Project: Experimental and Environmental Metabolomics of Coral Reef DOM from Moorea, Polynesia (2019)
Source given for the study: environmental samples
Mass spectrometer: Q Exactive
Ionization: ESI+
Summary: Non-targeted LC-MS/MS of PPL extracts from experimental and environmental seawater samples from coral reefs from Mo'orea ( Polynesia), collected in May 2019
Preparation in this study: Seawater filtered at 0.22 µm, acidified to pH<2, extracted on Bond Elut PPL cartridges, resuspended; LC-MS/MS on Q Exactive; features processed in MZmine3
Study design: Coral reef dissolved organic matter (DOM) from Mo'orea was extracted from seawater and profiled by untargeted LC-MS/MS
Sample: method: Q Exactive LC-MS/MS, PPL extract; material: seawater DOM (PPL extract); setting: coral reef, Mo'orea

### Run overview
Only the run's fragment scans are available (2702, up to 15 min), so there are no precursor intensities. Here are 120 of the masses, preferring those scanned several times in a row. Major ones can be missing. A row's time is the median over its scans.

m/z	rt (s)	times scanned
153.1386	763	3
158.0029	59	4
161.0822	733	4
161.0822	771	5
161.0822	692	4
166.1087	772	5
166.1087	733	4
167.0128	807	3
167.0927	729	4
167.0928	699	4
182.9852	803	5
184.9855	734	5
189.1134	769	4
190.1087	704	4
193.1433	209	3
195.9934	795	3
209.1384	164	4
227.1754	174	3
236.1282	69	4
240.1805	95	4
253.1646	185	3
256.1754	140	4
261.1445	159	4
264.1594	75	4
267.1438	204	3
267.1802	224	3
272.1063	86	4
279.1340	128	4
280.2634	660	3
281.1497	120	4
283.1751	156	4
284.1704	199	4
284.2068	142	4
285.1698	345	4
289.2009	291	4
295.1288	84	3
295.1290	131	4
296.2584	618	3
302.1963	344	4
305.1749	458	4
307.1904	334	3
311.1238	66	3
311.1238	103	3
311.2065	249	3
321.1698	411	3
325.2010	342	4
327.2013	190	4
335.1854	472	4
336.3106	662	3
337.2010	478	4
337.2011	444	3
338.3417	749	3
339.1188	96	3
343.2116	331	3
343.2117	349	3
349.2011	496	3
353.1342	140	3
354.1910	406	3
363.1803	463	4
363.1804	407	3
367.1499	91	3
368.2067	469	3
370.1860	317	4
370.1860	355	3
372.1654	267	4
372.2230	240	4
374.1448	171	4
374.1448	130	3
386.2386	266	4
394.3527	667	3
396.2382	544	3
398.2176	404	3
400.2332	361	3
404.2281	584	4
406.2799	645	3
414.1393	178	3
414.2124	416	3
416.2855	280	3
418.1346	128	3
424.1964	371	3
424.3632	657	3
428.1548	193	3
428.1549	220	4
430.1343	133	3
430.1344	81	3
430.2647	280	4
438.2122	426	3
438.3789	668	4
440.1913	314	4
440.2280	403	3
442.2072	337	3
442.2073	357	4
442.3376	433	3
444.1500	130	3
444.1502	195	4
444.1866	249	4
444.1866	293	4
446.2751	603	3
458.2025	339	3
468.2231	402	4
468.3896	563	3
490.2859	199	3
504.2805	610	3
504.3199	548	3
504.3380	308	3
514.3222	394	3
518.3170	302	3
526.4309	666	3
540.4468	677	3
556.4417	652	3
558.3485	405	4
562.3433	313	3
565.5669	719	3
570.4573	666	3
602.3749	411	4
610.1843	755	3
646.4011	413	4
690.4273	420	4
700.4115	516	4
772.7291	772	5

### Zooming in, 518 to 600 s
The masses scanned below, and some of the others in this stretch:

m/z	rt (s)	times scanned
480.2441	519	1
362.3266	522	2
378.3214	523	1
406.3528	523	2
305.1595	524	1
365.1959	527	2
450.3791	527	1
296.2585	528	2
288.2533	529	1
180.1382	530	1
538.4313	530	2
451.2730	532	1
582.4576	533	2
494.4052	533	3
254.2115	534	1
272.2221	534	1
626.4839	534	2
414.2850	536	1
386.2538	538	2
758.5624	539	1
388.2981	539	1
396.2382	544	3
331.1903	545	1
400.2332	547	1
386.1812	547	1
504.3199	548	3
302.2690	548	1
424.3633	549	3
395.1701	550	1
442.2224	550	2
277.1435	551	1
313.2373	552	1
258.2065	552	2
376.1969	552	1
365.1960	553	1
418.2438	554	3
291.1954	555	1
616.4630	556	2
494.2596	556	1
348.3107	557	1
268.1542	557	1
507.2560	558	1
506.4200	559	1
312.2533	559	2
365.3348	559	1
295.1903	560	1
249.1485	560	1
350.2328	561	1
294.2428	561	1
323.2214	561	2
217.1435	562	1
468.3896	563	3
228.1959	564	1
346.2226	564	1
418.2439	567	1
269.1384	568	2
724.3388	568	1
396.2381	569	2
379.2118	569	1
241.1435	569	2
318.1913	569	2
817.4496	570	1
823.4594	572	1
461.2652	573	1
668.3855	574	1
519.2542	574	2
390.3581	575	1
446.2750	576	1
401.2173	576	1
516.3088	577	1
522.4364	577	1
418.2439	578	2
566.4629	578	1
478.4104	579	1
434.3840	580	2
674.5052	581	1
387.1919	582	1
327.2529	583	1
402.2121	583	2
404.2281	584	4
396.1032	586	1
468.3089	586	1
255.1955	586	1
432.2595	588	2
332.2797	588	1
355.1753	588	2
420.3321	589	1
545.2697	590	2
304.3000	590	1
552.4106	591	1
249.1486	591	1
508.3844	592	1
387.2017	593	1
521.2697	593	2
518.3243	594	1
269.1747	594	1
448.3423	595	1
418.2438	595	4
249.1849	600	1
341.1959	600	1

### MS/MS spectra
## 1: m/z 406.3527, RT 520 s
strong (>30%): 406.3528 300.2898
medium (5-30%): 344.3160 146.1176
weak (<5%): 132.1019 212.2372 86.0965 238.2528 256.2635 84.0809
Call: Composition C22H48NO5+; not identified further. Likely class: Organonitrogen compounds.
Assigned peaks:
406.3528 precursor
344.3160 C20H42NO3+ loss of C2H6O2
300.2898 C18H38NO2+ loss of C4H10O3
212.2372 C14H30N+ loss of C8H18O5
146.1176 C7H16NO2+
132.1019 C6H14NO2+

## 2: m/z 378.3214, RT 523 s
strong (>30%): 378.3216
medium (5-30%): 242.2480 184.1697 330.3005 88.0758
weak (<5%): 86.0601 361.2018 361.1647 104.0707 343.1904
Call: Composition C20H44NO5+; not identified further.
Assigned peaks:
378.3216 precursor
330.3005 C19H40NO3+ loss of CH4O2
242.2480 C15H32NO+ loss of C5H12O4
184.1697 C11H22NO+
104.0707 C4H10NO2+
88.0758 C4H10NO+
86.0601 C4H8NO+

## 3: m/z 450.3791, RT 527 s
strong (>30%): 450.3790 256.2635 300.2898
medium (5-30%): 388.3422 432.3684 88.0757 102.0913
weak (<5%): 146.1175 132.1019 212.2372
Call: Composition C24H52NO6+; not identified further.
Assigned peaks:
450.3790 precursor
432.3684 C24H50NO5+ loss of H2O
388.3422 C22H46NO4+ loss of C2H6O2
300.2898 C18H38NO2+ loss of C6H14O4
256.2635 C16H34NO+ loss of C8H18O5
146.1175 C7H16NO2+
132.1019 C6H14NO2+
102.0913 C5H12NO+
88.0757 C4H10NO+

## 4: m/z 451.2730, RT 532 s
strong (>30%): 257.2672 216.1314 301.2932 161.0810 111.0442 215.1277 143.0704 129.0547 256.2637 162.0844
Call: Composition C21H40NO9+; not identified further. What was isolated is the M+1 isotope of that ion.

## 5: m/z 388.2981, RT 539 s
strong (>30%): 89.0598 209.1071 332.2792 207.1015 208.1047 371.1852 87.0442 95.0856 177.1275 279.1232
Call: Small ions: 95.0856 C7H11+, 89.0598 C4H9O2+, 87.0442 C4H7O2+. Often a marker: 89.0598 (polyethylene glycol unit); isomers are possible.

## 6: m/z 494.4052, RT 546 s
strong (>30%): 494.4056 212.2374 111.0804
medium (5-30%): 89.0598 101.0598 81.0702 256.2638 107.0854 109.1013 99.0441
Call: Best ion formula, uncertain: C26H56NO7+. Another ion of the same compound would help confirm this.
Assigned peaks:
494.4056 precursor
256.2638 C16H34NO+
212.2374 C14H30N+
111.0804 C7H11O+
109.1013 C8H13+
107.0854 C8H11+
101.0598 C5H9O2+
99.0441 C5H7O2+
81.0702 C6H9+

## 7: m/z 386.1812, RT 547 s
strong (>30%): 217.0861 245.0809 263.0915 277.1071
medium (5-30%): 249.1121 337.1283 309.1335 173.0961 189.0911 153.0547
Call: C18H28NO8+; most likely C18H24O8 as [M+NH4]+. No structure assigned. Some main peaks are unassigned, so the spectrum may be mixed.

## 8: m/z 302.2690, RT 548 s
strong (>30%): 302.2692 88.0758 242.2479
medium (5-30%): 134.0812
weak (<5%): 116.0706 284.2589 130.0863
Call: Composition C17H36NO3+; not identified further. Likely class: Carboxylic acids and derivatives.
Assigned peaks:
302.2692 precursor
284.2589 C17H34NO2+ loss of H2O
242.2479 C15H32NO+ loss of C2H4O2
134.0812 C5H12NO3+ loss of C12H24
116.0706 C5H10NO2+ loss of C12H26O
88.0758 C4H10NO+

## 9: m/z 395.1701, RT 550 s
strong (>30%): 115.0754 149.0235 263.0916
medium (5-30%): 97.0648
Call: C20H27O8+; most likely C20H26O8 as [M+H]+. No structure assigned.
Ranked candidates for C20H26O8 [M+H]+:
6-[2-(5-carboxypentoxycarbonyl)benzoyl]oxyhexanoic acid, O=C(O)CCCCCOC(=O)c1ccccc1C(=O)OCCCCCC(=O)O, p=0.11
CC1(C)OCC(COC(=O)c2ccccc2C(=O)OCC2COC(C)(C)O2)O1, p=0.08
other, p=0.81
Assigned peaks:
263.0916 C14H15O5+ loss of C6H12O3
149.0235 C8H5O3+
115.0754 C6H11O2+
97.0648 C6H9O+

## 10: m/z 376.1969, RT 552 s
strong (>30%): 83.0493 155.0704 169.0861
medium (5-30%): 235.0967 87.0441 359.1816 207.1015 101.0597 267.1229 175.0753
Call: C17H30NO8+; most likely C17H26O8 as [M+NH4]+. No structure assigned. Likely class: Carboxylic acids and derivatives.
Assigned peaks:
267.1229 C14H19O5+
175.0753 C11H11O2+
169.0861 C9H13O3+
155.0704 C8H11O3+
101.0597 C5H9O2+
87.0441 C4H7O2+
83.0493 C5H7O+

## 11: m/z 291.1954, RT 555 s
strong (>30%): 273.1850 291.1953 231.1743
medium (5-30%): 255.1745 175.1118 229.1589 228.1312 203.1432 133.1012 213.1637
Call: Level 3: related to the [M+H]+ ion of androstanedione, CC12CCC3C(CCC4CC(=O)CCC43C)C1CCC2=O, with +O -CH2 (+1.9793 Da). So [M+H]+ of C18H26O3. The link is tentative.
Assigned peaks:
291.1953 precursor
273.1850 C18H25O2+ loss of H2O
255.1745 C18H23O+ loss of 2 H2O
231.1743 C16H23O+ loss of C2H4O2
229.1589 C16H21O+ loss of C2H6O2
213.1637 C16H21+ loss of C2H6O3
203.1432 C14H19O+ loss of C4H8O2
175.1118 C12H15O+ loss of C6H12O2
133.1012 C10H13+ loss of C8H14O3

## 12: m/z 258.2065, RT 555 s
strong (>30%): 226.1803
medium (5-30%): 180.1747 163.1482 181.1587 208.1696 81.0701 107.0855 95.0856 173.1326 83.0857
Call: Composition C14H28NO3+; not identified further. Likely class: Fatty Acyls.
Assigned peaks:
226.1803 C13H24NO2+ loss of CH4O
208.1696 C13H22NO+
181.1587 C12H21O+ loss of C2H7NO2
180.1747 C12H22N+ loss of C2H6O3
173.1326 C13H17+
163.1482 C12H19+
107.0855 C8H11+
95.0856 C7H11+ loss of C7H17NO3
83.0857 C6H11+ loss of C8H17NO3
81.0701 C6H9+ loss of C8H19NO3

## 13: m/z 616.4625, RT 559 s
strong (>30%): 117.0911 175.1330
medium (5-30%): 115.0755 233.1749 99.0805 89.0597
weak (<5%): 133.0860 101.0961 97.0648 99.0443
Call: [M+NH4]+ of C30H62O11: PPG (10), CC(O)COC(C)COC(C)COC(C)COC(C)COC(C)COC(C)COC(C)COC(C)COC(C)CO, or an isomer much like it. Likely class: Organooxygen compounds.
Ranked candidates for C30H62O11 [M+NH4]+:
PPG (10), CC(O)COC(C)COC(C)COC(C)COC(C)COC(C)COC(C)COC(C)COC(C)COC(C)CO, p=0.47
CC(O)COC(C)COC(C)COC(C)COC(C)COCC(C)OCC(C)OCC(C)OCC(C)OCC(C)O, p=0.10
other, p=0.43
Assigned peaks:
233.1749 C12H25O4+
175.1330 C9H19O3+
133.0860 C6H13O3+
117.0911 C6H13O2+
115.0755 C6H11O2+
101.0961 C6H13O+
99.0805 C6H11O+
97.0648 C6H9O+
89.0597 C4H9O2+

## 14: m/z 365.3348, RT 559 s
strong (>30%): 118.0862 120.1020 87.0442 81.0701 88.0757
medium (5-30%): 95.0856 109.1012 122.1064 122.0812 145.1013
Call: Small ions: 145.1013 C11H13+, 122.0812 C4H12NO3+, 120.1020 C5H14NO2+, 118.0862 C5H12NO2+, 109.1012 C8H13+, 95.0856 C7H11+, 88.0757 C4H10NO+, 87.0442 C4H7O2+, 81.0701 C6H9+.

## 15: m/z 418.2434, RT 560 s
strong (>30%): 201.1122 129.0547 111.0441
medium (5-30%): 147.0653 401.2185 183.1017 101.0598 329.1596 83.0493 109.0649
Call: Composition C20H36NO8+; not identified further.
Assigned peaks:
329.1596 C16H25O7+ loss of C4H11NO
201.1122 C10H17O4+
183.1017 C10H15O3+
147.0653 C6H11O4+
129.0547 C6H9O3+
111.0441 C6H7O2+
109.0649 C7H9O+
101.0598 C5H9O2+
83.0493 C5H7O+

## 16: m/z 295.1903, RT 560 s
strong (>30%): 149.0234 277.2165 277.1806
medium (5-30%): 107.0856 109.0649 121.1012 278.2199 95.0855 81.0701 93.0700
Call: C17H27O4+; most likely C17H26O4 as [M+H]+. No structure assigned.
Assigned peaks:
277.1806 C17H25O3+ loss of H2O
149.0234 C8H5O3+
121.1012 C9H13+ loss of C8H14O4
109.0649 C7H9O+ loss of C10H18O3
107.0856 C8H11+ loss of C9H16O4
95.0855 C7H11+
93.0700 C7H9+
81.0701 C6H9+

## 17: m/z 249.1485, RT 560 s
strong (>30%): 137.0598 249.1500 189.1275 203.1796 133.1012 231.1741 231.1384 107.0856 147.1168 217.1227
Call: Composition C15H21O3+; not identified further.
Assigned peaks:
249.1500 precursor
231.1384 C15H19O2+ loss of H2O
217.1227 C14H17O2+ loss of CH4O
189.1275 C13H17O+ loss of C2H4O2
147.1168 C11H15+ loss of C4H6O3
137.0598 C8H9O2+ loss of C7H12O
133.1012 C10H13+ loss of C5H8O3
107.0856 C8H11+ loss of C7H10O3

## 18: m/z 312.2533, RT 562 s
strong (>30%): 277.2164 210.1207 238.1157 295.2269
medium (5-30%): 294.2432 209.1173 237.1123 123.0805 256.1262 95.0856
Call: Composition C18H34NO3+; not identified further.
Assigned peaks:
295.2269 C18H31O3+ loss of NH3
294.2432 C18H32NO2+ loss of H2O
277.2164 C18H29O2+ loss of H2O + NH3
123.0805 C8H11O+ loss of C10H23NO2
95.0856 C7H11+

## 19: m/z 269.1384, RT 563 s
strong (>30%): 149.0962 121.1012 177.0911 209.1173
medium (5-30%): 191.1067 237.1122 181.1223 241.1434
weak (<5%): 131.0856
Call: Composition C14H21O5+; not identified further.
Assigned peaks:
241.1434 C13H21O4+ loss of CO
237.1122 C13H17O4+ loss of CH4O
209.1173 C12H17O3+ loss of C2H4O2
191.1067 C12H15O2+ loss of C2H6O3
181.1223 C11H17O2+ loss of C3H4O3
177.0911 C11H13O2+ loss of C3H8O3
149.0962 C10H13O+ loss of C4H8O4
121.1012 C9H13+ loss of C5H8O5

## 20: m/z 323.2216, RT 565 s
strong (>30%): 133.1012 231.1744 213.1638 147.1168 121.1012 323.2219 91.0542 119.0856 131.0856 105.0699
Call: Composition C19H31O4+; not identified further.
Assigned peaks:
323.2219 precursor
231.1744 C16H23O+ loss of C3H8O3
213.1638 C16H21+
147.1168 C11H15+ loss of C8H16O4
133.1012 C10H13+ loss of C9H18O4
131.0856 C10H11+ loss of C9H20O4
121.1012 C9H13+
119.0856 C9H11+
105.0699 C8H9+
91.0542 C7H7+

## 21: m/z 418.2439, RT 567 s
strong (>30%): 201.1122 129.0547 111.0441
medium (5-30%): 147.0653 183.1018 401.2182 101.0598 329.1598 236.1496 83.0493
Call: Composition C20H36NO8+; not identified further.
Assigned peaks:
401.2182 C20H33O8+ loss of NH3
329.1598 C16H25O7+ loss of C4H11NO
236.1496 C10H22NO5+ loss of C10H14O3
201.1122 C10H17O4+
183.1018 C10H15O3+
147.0653 C6H11O4+
129.0547 C6H9O3+
111.0441 C6H7O2+
101.0598 C5H9O2+
83.0493 C5H7O+

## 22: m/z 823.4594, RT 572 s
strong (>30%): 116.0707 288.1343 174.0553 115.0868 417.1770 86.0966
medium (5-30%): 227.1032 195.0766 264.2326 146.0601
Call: Best ion formula, uncertain: C42H67N2O14+. Another ion of the same compound would help confirm this.
Assigned peaks:
264.2326 C17H30NO+
227.1032 C10H15N2O4+
195.0766 C9H11N2O3+
174.0553 C10H8NO2+
146.0601 C9H8NO+
116.0707 C5H10NO2+
115.0868 C5H11N2O+
86.0966 C5H12N+

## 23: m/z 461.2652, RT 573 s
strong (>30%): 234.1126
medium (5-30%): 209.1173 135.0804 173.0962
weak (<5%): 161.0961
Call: C25H37N2O6+; most likely C25H33NO6 as [M+NH4]+. No structure assigned.
Ranked candidates for C25H33NO6 [M+NH4]+:
CC(C)OCC(O)COc1ccc(C(C)(C)c2ccc(OCC3CNC(=O)O3)cc2)cc1 (in silico), p=0.20
other, p=0.80
Assigned peaks:
234.1126 C13H16NO3+
209.1173 C12H17O3+
173.0962 C12H13O+
161.0961 C11H13O+
135.0804 C9H11O+

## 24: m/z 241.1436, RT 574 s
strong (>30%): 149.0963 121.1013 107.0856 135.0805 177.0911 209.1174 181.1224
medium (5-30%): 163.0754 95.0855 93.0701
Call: C13H21O4+; most likely C13H20O4 as [M+H]+. No structure assigned.
Assigned peaks:
209.1174 C12H17O3+ loss of CH4O
181.1224 C11H17O2+ loss of C2H4O2
177.0911 C11H13O2+
163.0754 C10H11O2+
149.0963 C10H13O+ loss of C3H8O3
135.0805 C9H11O+ loss of C4H10O3
121.1013 C9H13+ loss of C4H8O4
107.0856 C8H11+ loss of C5H10O4
95.0855 C7H11+ loss of C6H10O4
93.0701 C7H9+ loss of C6H12O4

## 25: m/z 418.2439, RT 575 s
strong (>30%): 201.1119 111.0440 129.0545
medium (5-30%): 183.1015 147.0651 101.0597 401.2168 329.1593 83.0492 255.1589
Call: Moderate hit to (AA-BD)2 cylic, O=C1CCCCC(=O)OCCCCOC(=O)CCCCC(=O)OCCCCO1; C20H32O8 as [M+NH4]+. The formula is firmer than the structure.
Assigned peaks:
401.2168 C20H33O8+ loss of NH3
255.1589 C14H23O4+ loss of C6H13NO4
201.1119 C10H17O4+
183.1015 C10H15O3+
147.0651 C6H11O4+
129.0545 C6H9O3+
111.0440 C6H7O2+
101.0597 C5H9O2+
83.0492 C5H7O+

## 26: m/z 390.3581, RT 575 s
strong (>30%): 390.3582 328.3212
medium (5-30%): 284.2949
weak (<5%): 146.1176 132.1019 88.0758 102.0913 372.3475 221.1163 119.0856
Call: Best ion formula, uncertain: C22H48NO4+.
Assigned peaks:
390.3582 precursor
372.3475 C22H46NO3+ loss of H2O
328.3212 C20H42NO2+ loss of C2H6O2
284.2949 C18H38NO+ loss of C4H10O3
146.1176 C7H16NO2+
132.1019 C6H14NO2+
102.0913 C5H12NO+
88.0758 C4H10NO+

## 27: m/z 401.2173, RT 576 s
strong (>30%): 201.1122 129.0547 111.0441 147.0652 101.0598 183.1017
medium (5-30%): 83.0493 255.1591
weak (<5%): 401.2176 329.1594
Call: Composition C20H33O8+; not identified further. Likely class: Carboxylic acids and derivatives.
Assigned peaks:
401.2176 precursor
255.1591 C14H23O4+ loss of C6H10O4
201.1122 C10H17O4+
183.1017 C10H15O3+
147.0652 C6H11O4+
129.0547 C6H9O3+
111.0441 C6H7O2+
101.0598 C5H9O2+
83.0493 C5H7O+

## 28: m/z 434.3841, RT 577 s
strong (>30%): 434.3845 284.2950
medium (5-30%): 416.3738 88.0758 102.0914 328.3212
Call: C24H52NO5+; most likely C24H51NO5 as [M+H]+. No structure assigned.
Assigned peaks:
434.3845 precursor
416.3738 C24H50NO4+ loss of H2O
328.3212 C20H42NO2+ loss of C4H10O3
284.2950 C18H38NO+ loss of C6H14O4
102.0914 C5H12NO+
88.0758 C4H10NO+

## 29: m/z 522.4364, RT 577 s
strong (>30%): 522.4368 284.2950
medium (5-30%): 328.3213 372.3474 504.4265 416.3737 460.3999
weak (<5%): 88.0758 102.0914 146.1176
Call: Best ion formula, uncertain: C28H60NO7+.
Ranked candidates for C28H59NO7 [M+H]+:
CCCCCCCCCCCCCCN(CCOCCOCCO)CCOCCOCCOCCO (in silico), p=0.09
CCCCCCCCCCCCCCN(CCOCCO)CCOCCOCCOCCOCCO (in silico), p=0.04
other, p=0.87
Assigned peaks:
522.4368 precursor
504.4265 C28H58NO6+ loss of H2O
460.3999 C26H54NO5+ loss of C2H6O2
416.3737 C24H50NO4+ loss of C4H10O3
372.3474 C22H46NO3+ loss of C6H14O4
328.3213 C20H42NO2+ loss of C8H18O5
284.2950 C18H38NO+
146.1176 C7H16NO2+
102.0914 C5H12NO+
88.0758 C4H10NO+

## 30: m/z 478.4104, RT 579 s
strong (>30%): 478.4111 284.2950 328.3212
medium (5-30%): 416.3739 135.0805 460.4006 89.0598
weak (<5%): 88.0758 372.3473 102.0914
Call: Best ion formula, uncertain: C26H56NO6+.
Assigned peaks:
478.4111 precursor
460.4006 C26H54NO5+ loss of H2O
416.3739 C24H50NO4+ loss of C2H6O2
372.3473 C22H46NO3+ loss of C4H10O3
328.3212 C20H42NO2+ loss of C6H14O4
284.2950 C18H38NO+ loss of C8H18O5
135.0805 C9H11O+
102.0914 C5H12NO+
88.0758 C4H10NO+

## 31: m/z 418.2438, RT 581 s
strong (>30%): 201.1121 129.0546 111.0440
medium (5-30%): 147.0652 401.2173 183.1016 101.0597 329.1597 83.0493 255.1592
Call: Composition C20H36NO8+; not identified further.
Assigned peaks:
401.2173 C20H33O8+ loss of NH3
329.1597 C16H25O7+ loss of C4H11NO
255.1592 C14H23O4+ loss of C6H13NO4
201.1121 C10H17O4+
183.1016 C10H15O3+
147.0652 C6H11O4+
129.0546 C6H9O3+
111.0440 C6H7O2+
101.0597 C5H9O2+
83.0493 C5H7O+

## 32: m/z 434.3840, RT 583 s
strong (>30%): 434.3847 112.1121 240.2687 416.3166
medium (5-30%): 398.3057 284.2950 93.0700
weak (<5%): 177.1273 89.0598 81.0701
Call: C24H52NO5+; most likely C24H51NO5 as [M+H]+. No structure assigned.
Ranked candidates for C24H51NO5 [M+H]+:
CCCCCCCCCCCCCCNCCOCCOCCOCCOCCO (in silico), p=0.17
other, p=0.83
Assigned peaks:
434.3847 precursor
284.2950 C18H38NO+ loss of C6H14O4
240.2687 C16H34N+ loss of C8H18O5
177.1273 C12H17O+
112.1121 C7H14N+
93.0700 C7H9+

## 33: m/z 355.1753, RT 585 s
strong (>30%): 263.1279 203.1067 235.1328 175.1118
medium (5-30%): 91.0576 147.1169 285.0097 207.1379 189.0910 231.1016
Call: C18H27O7+; most likely C18H26O7 as [M+H]+. No structure assigned.
Assigned peaks:
263.1279 C15H19O4+ loss of C3H8O3
235.1328 C14H19O3+ loss of C4H8O4
207.1379 C13H19O2+ loss of C5H8O5
203.1067 C13H15O2+ loss of C5H12O5
189.0910 C12H13O2+ loss of C6H14O5
175.1118 C12H15O+ loss of C6H12O6
147.1169 C11H15+

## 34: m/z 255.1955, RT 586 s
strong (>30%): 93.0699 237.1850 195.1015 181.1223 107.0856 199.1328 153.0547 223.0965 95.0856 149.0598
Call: C15H27O3+; most likely C15H26O3 as [M+H]+. No structure assigned.
Assigned peaks:
237.1850 C15H25O2+ loss of H2O
199.1328 C11H19O3+ loss of C4H8
181.1223 C11H17O2+ loss of C4H10O
107.0856 C8H11+ loss of C7H16O3
95.0856 C7H11+ loss of C8H16O3
93.0699 C7H9+ loss of C8H18O3

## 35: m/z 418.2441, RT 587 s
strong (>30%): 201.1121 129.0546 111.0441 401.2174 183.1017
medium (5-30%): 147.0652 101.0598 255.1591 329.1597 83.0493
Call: Composition C20H36NO8+; not identified further.
Assigned peaks:
401.2174 C20H33O8+ loss of NH3
329.1597 C16H25O7+ loss of C4H11NO
255.1591 C14H23O4+ loss of C6H13NO4
201.1121 C10H17O4+
183.1017 C10H15O3+
147.0652 C6H11O4+
129.0546 C6H9O3+
111.0441 C6H7O2+
101.0598 C5H9O2+
83.0493 C5H7O+

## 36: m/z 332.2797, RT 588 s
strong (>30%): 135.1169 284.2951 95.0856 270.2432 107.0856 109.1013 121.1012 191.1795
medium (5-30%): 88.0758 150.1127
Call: Best ion formula, uncertain: C18H38NO4+.
Assigned peaks:
270.2432 C16H32NO2+ loss of C2H6O2
150.1127 C6H16NO3+ loss of C12H22O
135.1169 C10H15+
121.1012 C9H13+
109.1013 C8H13+
107.0856 C8H11+
95.0856 C7H11+

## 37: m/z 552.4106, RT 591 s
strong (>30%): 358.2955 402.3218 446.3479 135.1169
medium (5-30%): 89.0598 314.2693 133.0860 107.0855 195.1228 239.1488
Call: C28H58NO9+; most likely C28H57NO9 as [M+H]+. No structure assigned.
Assigned peaks:
446.3479 C24H48NO6+ loss of C4H10O3
402.3218 C22H44NO5+ loss of C6H14O4
358.2955 C20H40NO4+ loss of C8H18O5
314.2693 C18H36NO3+
239.1488 C10H23O6+
195.1228 C8H19O5+
135.1169 C10H15+
133.0860 C6H13O3+
107.0855 C8H11+
89.0598 C4H9O2+

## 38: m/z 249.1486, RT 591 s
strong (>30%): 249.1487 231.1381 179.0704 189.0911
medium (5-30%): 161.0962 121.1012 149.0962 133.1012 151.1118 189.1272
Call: C15H21O3+; most likely C15H20O3 as [M+H]+. No structure assigned.
Assigned peaks:
249.1487 precursor
231.1381 C15H19O2+ loss of H2O
189.1272 C13H17O+ loss of C2H4O2
189.0911 C12H13O2+ loss of C3H8O
179.0704 C10H11O3+ loss of C5H10
161.0962 C11H13O+ loss of C4H8O2
151.1118 C10H15O+ loss of C5H6O2
149.0962 C10H13O+ loss of C5H8O2
133.1012 C10H13+ loss of C5H8O3
121.1012 C9H13+ loss of C6H8O3

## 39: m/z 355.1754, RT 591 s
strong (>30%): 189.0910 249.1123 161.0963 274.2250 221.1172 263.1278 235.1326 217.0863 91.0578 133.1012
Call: C18H27O7+; most likely C18H26O7 as [M+H]+. No structure assigned.
Assigned peaks:
263.1278 C15H19O4+ loss of C3H8O3
249.1123 C14H17O4+ loss of C4H10O3
235.1326 C14H19O3+ loss of C4H8O4
221.1172 C13H17O3+ loss of C5H10O4
189.0910 C12H13O2+ loss of C6H14O5
161.0963 C11H13O+ loss of C7H14O6
133.1012 C10H13+

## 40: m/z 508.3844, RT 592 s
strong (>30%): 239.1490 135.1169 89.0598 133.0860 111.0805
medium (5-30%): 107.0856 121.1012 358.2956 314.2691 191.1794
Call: Best ion formula, uncertain: C26H54NO8+.
Assigned peaks:
358.2956 C20H40NO4+ loss of C6H14O4
314.2691 C18H36NO3+ loss of C8H18O5
239.1490 C10H23O6+
191.1794 C14H23+
135.1169 C10H15+
133.0860 C6H13O3+
121.1012 C9H13+
111.0805 C7H11O+
107.0856 C8H11+
89.0598 C4H9O2+

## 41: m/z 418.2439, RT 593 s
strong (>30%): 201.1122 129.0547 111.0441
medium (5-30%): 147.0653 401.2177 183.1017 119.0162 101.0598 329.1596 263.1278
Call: Composition C20H36NO8+; not identified further.
Assigned peaks:
401.2177 C20H33O8+ loss of NH3
329.1596 C16H25O7+ loss of C4H11NO
201.1122 C10H17O4+
183.1017 C10H15O3+
147.0653 C6H11O4+
129.0547 C6H9O3+
111.0441 C6H7O2+
101.0598 C5H9O2+

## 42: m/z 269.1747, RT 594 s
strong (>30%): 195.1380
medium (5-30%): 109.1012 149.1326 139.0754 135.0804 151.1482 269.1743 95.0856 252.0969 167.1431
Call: C15H25O4+; most likely C15H24O4 as [M+H]+. No structure assigned.
Assigned peaks:
269.1743 precursor
195.1380 C12H19O2+ loss of C3H6O2
167.1431 C11H19O+ loss of C4H6O3
151.1482 C11H19+ loss of C4H6O4
149.1326 C11H17+ loss of C4H8O4
139.0754 C8H11O2+ loss of C7H14O2
135.0804 C9H11O+ loss of C6H14O3
109.1012 C8H13+ loss of C7H12O4
95.0856 C7H11+ loss of C8H14O4

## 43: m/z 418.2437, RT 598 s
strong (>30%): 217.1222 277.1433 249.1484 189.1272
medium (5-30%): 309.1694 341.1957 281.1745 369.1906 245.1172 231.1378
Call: C20H36NO8+; most likely C20H32O8 as [M+NH4]+. No structure assigned.
Assigned peaks:
369.1906 C19H29O7+
341.1957 C18H29O6+ loss of C2H7NO2
309.1694 C17H25O5+
281.1745 C16H25O4+ loss of C4H11NO4
217.1222 C14H17O2+
189.1272 C13H17O+

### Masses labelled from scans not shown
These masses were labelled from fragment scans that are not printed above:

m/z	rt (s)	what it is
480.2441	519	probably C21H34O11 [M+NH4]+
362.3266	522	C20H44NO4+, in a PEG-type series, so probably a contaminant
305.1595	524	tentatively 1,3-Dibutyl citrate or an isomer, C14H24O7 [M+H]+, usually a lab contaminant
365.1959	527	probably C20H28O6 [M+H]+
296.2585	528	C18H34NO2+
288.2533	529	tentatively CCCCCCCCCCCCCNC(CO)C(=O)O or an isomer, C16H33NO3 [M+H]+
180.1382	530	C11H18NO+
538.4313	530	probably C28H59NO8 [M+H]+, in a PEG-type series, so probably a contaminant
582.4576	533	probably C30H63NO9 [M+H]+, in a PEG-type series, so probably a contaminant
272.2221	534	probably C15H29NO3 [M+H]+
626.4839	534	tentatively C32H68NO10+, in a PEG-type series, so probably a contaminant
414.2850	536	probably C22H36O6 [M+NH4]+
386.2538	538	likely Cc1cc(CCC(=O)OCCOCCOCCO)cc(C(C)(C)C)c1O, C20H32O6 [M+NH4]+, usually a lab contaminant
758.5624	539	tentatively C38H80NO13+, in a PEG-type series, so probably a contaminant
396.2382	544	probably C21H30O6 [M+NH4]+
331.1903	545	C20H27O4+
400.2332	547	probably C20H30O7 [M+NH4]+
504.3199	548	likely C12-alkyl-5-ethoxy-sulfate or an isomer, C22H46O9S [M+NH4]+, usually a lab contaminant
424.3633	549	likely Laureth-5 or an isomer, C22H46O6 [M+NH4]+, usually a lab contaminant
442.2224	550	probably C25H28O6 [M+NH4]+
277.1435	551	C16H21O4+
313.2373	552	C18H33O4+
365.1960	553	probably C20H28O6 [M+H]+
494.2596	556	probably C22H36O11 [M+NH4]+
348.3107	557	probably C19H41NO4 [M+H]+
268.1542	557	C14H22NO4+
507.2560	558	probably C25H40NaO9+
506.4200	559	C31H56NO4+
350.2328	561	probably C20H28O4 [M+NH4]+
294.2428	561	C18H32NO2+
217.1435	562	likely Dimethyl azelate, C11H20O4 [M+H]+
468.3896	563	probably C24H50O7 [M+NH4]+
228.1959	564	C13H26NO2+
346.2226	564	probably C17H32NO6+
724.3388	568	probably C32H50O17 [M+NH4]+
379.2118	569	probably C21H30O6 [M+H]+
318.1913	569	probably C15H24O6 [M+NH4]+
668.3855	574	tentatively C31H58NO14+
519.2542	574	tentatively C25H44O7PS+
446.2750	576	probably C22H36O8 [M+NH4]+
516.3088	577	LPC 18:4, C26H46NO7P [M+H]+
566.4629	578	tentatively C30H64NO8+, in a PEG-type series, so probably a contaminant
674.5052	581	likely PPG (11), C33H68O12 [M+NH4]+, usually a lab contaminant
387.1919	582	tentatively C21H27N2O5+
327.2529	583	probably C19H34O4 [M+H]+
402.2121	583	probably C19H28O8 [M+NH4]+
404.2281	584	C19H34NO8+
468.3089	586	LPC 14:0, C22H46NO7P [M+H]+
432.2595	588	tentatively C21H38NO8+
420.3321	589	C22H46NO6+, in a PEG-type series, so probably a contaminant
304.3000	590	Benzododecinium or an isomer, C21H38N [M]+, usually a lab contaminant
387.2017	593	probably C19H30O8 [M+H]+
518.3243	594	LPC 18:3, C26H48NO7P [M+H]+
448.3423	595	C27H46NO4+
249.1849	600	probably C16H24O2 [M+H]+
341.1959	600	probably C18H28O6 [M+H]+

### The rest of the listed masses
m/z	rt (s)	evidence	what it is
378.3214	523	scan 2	C20H44NO5+
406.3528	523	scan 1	C22H48NO5+, in a PEG-type series, so probably a contaminant
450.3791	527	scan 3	C24H52NO6+, in a PEG-type series, so probably a contaminant
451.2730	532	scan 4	perhaps an isotope peak of C21H40NO9+
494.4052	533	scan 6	tentatively C26H56NO7+, in a PEG-type series, so probably a contaminant
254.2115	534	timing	probably [M+H-H2O]+ of the molecule that gives 272.2221 (C15H29NO3)
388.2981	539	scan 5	no label
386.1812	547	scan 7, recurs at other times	probably C18H24O8 [M+NH4]+ (the spectrum may be mixed) (perhaps background, or a peak's tail)
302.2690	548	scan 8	C17H36NO3+
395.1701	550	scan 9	probably C20H26O8 [M+H]+
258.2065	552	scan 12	C14H28NO3+
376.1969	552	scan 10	probably C17H26O8 [M+NH4]+
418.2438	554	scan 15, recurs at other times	C20H36NO8+ (perhaps background, or a peak's tail)
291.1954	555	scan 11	probably C18H26O3 [M+H]+
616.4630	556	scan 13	PPG (10) or an isomer, C30H62O11 [M+NH4]+, usually a lab contaminant
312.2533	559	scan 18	C18H34NO3+
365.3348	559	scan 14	no label
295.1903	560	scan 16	probably C17H26O4 [M+H]+
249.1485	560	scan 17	C15H21O3+
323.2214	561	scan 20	C19H31O4+
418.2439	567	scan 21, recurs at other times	C20H36NO8+ (perhaps background, or a peak's tail)
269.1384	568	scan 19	C14H21O5+
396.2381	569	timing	probably [M+NH4]+ of the molecule that gives 379.2118 (C21H30O6)
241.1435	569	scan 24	probably C13H20O4 [M+H]+
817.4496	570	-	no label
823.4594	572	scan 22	tentatively C42H67N2O14+
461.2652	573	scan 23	probably C25H33NO6 [M+NH4]+
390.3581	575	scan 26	tentatively C22H48NO4+, in a PEG-type series, so probably a contaminant
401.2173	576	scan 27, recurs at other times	C20H33O8+ (perhaps background, or a peak's tail)
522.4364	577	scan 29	tentatively C28H60NO7+, in a PEG-type series, so probably a contaminant
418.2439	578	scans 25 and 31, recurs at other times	tentatively (AA-BD)2 cylic or an isomer, C20H32O8 [M+NH4]+, usually a lab contaminant (perhaps background, or a peak's tail)
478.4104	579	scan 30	tentatively C26H56NO6+, in a PEG-type series, so probably a contaminant
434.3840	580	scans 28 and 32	probably C24H51NO5 [M+H]+, in a PEG-type series, so probably a contaminant
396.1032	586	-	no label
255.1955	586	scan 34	probably C15H26O3 [M+H]+
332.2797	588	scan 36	tentatively C18H38NO4+, in a PEG-type series, so probably a contaminant
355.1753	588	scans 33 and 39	probably C18H26O7 [M+H]+
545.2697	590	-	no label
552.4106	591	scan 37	probably C28H57NO9 [M+H]+, in a PEG-type series, so probably a contaminant
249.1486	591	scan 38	probably C15H20O3 [M+H]+
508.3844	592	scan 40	tentatively C26H54NO8+, in a PEG-type series, so probably a contaminant
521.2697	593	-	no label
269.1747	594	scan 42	probably C15H24O4 [M+H]+
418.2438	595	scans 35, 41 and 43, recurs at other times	probably C20H32O8 [M+NH4]+ (perhaps background, or a peak's tail)

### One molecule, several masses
- At 534 s, 2 masses probably come from one molecule, C15H29NO3: 272.2221 [M+H]+ and 254.2115 [M+H-H2O]+.
- At 569 s, 2 masses probably come from one molecule, C21H30O6: 379.2118 [M+H]+ and 396.2381 [M+NH4]+.